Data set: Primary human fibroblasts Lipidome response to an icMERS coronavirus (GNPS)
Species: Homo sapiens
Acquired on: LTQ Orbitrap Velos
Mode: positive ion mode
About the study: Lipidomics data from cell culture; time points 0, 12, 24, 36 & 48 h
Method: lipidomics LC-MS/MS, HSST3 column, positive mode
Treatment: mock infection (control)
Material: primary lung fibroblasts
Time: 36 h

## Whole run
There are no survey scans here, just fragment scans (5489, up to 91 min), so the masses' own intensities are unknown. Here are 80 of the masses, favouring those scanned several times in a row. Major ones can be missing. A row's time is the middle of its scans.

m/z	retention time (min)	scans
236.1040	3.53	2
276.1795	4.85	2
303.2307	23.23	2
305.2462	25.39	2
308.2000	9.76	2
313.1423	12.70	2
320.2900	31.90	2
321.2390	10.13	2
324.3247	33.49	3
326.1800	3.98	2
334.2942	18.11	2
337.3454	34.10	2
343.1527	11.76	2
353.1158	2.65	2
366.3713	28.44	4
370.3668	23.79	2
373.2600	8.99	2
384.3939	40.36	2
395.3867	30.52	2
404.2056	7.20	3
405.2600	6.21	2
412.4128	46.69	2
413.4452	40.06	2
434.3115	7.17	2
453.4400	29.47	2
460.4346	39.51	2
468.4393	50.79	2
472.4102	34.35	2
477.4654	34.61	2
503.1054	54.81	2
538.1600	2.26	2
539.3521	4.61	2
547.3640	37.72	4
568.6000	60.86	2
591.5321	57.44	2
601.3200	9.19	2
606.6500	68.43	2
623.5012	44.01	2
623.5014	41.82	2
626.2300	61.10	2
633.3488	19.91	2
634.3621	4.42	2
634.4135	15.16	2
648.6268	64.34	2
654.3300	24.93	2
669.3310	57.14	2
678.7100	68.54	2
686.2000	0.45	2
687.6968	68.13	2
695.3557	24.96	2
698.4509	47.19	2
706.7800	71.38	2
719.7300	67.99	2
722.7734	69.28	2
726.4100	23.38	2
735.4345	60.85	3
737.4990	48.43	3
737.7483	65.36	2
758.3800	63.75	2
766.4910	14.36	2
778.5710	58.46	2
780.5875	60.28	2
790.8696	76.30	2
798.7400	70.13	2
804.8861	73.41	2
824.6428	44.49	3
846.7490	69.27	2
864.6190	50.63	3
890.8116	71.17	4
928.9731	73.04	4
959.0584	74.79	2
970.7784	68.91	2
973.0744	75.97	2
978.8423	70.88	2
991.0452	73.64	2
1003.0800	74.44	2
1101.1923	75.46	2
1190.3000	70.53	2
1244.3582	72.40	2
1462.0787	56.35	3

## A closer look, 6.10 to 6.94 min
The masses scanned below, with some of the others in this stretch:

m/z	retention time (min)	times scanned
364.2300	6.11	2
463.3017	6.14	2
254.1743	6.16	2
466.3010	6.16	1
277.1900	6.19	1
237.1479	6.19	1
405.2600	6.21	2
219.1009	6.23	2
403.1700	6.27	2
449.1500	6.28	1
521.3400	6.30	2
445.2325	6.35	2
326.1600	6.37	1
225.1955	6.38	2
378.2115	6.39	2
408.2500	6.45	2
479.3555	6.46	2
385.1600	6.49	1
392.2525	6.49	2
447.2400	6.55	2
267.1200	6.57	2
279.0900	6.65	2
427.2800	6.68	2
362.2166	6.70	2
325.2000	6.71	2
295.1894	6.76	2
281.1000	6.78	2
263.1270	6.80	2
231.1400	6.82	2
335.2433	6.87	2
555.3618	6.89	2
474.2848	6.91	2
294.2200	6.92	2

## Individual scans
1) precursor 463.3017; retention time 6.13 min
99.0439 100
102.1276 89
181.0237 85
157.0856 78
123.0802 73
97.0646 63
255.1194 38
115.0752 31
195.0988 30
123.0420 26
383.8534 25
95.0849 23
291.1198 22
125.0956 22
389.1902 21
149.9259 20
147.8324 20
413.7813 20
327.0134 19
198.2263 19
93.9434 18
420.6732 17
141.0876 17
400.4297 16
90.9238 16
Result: By mass alone: 102.1276 C6H16N+, 95.0849 C7H11+.

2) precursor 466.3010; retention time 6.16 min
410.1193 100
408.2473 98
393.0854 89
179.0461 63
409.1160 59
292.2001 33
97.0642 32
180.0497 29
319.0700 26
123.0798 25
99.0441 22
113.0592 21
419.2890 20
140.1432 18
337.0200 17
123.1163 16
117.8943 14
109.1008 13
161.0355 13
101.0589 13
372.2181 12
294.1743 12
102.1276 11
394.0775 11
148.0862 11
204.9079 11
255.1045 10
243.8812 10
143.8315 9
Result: By mass alone: 148.0862 C8H10N3+, 140.1432 C9H18N+, 123.1163 C9H15+, 109.1008 C8H13+, 102.1276 C6H16N+, 99.0441 C5H7O2+.

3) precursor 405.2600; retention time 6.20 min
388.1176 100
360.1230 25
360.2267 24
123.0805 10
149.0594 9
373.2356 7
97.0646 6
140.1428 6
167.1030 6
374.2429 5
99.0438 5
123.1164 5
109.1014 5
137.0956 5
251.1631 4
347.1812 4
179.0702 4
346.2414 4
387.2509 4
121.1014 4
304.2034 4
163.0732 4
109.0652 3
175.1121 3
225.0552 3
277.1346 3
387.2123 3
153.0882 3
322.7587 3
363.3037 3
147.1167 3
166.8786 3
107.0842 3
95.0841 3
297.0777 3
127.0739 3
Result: By mass alone: 140.1428 C9H18N+, 123.0805 C8H11O+.

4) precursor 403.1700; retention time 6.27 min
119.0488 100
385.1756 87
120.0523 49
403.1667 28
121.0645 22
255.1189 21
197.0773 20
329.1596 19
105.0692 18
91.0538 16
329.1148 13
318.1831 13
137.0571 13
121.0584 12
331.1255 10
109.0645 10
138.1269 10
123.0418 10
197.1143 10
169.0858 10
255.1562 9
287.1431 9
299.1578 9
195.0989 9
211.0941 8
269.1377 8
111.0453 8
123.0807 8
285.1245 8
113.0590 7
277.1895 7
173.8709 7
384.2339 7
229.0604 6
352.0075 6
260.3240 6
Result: By mass alone: 138.1269 C9H16N+, 123.0807 C8H11O+, 105.0692 C8H9+, 91.0538 C7H7+.

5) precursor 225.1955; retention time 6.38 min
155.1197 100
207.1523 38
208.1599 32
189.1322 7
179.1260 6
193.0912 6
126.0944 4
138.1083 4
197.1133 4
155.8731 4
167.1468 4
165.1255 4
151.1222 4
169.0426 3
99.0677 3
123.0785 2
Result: Ion formula C13H25N2O+; adduct and structure open. A better scan would help confirm this. Some main peaks are unassigned, so the spectrum may be mixed.

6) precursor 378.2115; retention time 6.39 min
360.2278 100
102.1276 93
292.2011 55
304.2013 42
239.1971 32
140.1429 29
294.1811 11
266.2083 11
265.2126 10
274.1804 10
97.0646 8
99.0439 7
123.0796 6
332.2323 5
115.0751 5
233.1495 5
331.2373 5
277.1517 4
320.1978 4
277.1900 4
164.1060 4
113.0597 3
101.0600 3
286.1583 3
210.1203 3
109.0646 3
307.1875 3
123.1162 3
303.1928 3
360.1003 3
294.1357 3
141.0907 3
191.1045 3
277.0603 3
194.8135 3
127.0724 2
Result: Ion formula probably C17H32NO8+. The call may need more than this one scan.

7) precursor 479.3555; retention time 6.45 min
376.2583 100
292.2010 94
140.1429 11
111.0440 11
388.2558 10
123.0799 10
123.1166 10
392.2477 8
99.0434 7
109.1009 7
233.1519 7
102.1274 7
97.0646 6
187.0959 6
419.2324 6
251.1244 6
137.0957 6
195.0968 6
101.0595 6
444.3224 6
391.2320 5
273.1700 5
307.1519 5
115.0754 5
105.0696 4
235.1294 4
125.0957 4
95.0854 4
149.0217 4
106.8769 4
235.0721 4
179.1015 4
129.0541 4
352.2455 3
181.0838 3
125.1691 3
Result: By mass alone: 140.1429 C9H18N+, 123.1166 C9H15+, 109.1009 C8H13+, 102.1274 C6H16N+.

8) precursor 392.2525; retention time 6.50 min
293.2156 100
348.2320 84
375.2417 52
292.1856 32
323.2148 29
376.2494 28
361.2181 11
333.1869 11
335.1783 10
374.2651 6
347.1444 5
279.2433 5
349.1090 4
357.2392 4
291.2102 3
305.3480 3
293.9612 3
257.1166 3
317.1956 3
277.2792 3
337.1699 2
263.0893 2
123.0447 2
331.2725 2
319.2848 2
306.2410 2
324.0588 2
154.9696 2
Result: Ion formula probably C21H34N3O4+. A better scan would help confirm this. Some main peaks are unassigned, so the spectrum may be mixed.

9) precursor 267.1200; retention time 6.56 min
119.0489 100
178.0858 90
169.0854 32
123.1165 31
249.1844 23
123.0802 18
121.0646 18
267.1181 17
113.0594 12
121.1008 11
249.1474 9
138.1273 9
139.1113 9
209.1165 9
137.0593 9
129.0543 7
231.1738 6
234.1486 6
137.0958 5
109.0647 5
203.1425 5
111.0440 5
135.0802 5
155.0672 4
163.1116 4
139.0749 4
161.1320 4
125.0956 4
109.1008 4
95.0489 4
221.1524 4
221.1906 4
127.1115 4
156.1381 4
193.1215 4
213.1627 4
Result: Ion formula probably C14H19O5+. Confidence 0.77.
Fragment ions:
  95.0489 C6H7O+ (C8H12O4 lost)
  109.0647 C7H9O+ (C7H10O4 lost)
  109.1008 C8H13+ (C6H6O5 lost)
  111.0440 C6H7O2+ (C8H12O3 lost)
  113.0594 C6H9O2+ (C8H10O3 lost)
  119.0489 C8H7O+ (C6H12O4 lost)
  121.0646 C8H9O+ (C6H10O4 lost)
  121.1008 C9H13+ (C5H6O5 lost)
  123.0802 C8H11O+ (C6H8O4 lost)
  123.1165 C9H15+ (C5H4O5 lost)
  125.0956 C8H13O+ (C6H6O4 lost)
  129.0543 C6H9O3+ (C8H10O2 lost)
  135.0802 C9H11O+ (C5H8O4 lost)
  137.0593 C8H9O2+ (C6H10O3 lost)
  137.0958 C9H13O+ (C5H6O4 lost)
  139.0749 C8H11O2+ (C6H8O3 lost)
  139.1113 C9H15O+ (C5H4O4 lost)
  161.1320 C12H17+ (C2H2O5 lost)
  163.1116 C11H15O+ (C3H4O4 lost)
  169.0854 C9H13O3+ (C5H6O2 lost)
  209.1165 C12H17O3+ (C2H2O2 lost)

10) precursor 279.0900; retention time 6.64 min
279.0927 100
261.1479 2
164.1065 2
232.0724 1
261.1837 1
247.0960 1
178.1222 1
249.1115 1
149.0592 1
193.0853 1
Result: Probably not a sample metabolite as such: calcium adduct ion, CaC10H22NO3Cl+. Confidence 0.51.

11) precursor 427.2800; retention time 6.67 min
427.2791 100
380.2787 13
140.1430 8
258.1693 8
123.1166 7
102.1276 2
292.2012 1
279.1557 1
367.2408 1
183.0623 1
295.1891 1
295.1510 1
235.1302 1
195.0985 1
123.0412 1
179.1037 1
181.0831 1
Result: By mass alone: 140.1430 C9H18N+, 123.1166 C9H15+, 102.1276 C6H16N+.

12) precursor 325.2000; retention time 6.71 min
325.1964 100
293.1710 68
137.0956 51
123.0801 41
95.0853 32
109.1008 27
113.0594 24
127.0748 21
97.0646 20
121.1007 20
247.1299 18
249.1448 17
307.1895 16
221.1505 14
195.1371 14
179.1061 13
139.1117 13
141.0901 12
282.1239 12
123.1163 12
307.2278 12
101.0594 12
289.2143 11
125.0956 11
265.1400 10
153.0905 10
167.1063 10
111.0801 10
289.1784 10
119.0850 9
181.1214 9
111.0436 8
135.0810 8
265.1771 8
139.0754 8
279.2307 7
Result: Losses from the precursor: H2O to 307.1895, 2 H2O to 289.1784. By mass alone: 139.1117 C9H15O+, 135.0810 C9H11O+, 123.1163 C9H15+, 121.1007 C9H13+, 119.0850 C9H11+, 109.1008 C8H13+, 95.0853 C7H11+.

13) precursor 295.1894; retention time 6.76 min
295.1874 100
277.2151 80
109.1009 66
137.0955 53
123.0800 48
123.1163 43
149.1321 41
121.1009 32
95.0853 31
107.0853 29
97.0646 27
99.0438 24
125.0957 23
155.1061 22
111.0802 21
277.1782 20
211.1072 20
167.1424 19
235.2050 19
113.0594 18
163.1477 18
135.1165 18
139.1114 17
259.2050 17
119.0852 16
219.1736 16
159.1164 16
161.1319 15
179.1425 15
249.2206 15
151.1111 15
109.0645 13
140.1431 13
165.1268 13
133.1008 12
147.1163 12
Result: Ion formula C17H27O4+; adduct and structure open. Confidence 0.98.
Fragment ions:
  95.0853 C7H11+
  97.0646 C6H9O+ (C11H18O3 lost)
  99.0438 C5H7O2+ (C12H20O2 lost)
  107.0853 C8H11+ (C9H16O4 lost)
  109.0645 C7H9O+ (C10H18O3 lost)
  109.1009 C8H13+ (C9H14O4 lost)
  111.0802 C7H11O+ (C10H16O3 lost)
  113.0594 C6H9O2+ (C11H18O2 lost)
  119.0852 C9H11+ (C8H16O4 lost)
  121.1009 C9H13+ (C8H14O4 lost)
  123.0800 C8H11O+ (C9H16O3 lost)
  123.1163 C9H15+ (C8H12O4 lost)
  125.0957 C8H13O+ (C9H14O3 lost)
  133.1008 C10H13+ (C7H14O4 lost)
  135.1165 C10H15+ (C7H12O4 lost)
  137.0955 C9H13O+ (C8H14O3 lost)
  139.1114 C9H15O+ (C8H12O3 lost)
  147.1163 C11H15+ (C6H12O4 lost)
  149.1321 C11H17+ (C6H10O4 lost)
  151.1111 C10H15O+ (C7H12O3 lost)
  155.1061 C9H15O2+ (C8H12O2 lost)
  159.1164 C12H15+ (C5H12O4 lost)
  161.1319 C12H17+ (C5H10O4 lost)
  163.1477 C12H19+ (C5H8O4 lost)
  165.1268 C11H17O+ (C6H10O3 lost)
  167.1424 C11H19O+ (C6H8O3 lost)
  179.1425 C12H19O+ (C5H8O3 lost)
  219.1736 C15H23O+ (C2H4O3 lost)
  277.1782 C17H25O3+ (H2O lost)
  295.1874 C17H27O4+ (precursor)

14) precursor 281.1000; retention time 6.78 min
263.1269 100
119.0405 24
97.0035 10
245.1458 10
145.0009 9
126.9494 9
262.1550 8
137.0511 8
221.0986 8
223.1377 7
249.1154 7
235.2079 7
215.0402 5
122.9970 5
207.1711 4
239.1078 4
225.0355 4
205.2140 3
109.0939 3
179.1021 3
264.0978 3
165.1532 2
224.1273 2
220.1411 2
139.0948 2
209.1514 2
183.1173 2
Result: Ion formula C14H17O6+; adduct and structure open. A better scan would help confirm this. Some main peaks are unassigned, so the spectrum may be mixed.

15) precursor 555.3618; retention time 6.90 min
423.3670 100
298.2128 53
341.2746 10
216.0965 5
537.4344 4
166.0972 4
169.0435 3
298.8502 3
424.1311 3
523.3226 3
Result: Likely formula C29H50N2O8 ([M+H]+, ion C29H51N2O8+). A better scan would help confirm this. Confidence 0.73.

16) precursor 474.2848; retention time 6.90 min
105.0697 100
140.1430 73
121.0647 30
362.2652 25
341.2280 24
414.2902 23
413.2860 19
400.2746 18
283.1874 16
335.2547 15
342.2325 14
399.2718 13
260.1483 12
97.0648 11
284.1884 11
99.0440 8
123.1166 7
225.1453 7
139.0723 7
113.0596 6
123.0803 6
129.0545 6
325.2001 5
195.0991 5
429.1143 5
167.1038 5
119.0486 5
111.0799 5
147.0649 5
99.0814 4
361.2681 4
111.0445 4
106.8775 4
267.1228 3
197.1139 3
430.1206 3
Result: By mass alone: 140.1430 C9H18N+, 123.1166 C9H15+, 105.0697 C8H9+.

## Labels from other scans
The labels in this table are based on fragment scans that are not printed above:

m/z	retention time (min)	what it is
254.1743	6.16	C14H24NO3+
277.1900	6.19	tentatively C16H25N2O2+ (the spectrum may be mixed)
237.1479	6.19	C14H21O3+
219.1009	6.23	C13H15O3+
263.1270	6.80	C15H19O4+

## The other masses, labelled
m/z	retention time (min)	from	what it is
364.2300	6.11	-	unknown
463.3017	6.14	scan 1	unknown
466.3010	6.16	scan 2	unknown
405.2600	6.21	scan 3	unknown
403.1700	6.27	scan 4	unknown
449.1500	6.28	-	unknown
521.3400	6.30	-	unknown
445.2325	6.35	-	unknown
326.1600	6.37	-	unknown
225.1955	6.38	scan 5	probably C13H25N2O+ (the spectrum may be mixed)
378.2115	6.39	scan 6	tentatively C17H32NO8+
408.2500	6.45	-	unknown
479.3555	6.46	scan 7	unknown
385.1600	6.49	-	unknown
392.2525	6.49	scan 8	tentatively C21H34N3O4+ (the spectrum may be mixed)
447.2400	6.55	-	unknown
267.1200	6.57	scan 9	tentatively C14H19O5+
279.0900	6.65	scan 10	probably a calcium adduct ion
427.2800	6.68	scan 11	unknown
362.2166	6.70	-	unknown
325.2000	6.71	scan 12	unknown
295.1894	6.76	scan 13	C17H27O4+
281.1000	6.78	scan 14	probably C14H17O6+ (the spectrum may be mixed)
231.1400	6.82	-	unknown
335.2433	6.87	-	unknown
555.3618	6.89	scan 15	probably C29H50N2O8 [M+H]+
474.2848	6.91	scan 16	unknown
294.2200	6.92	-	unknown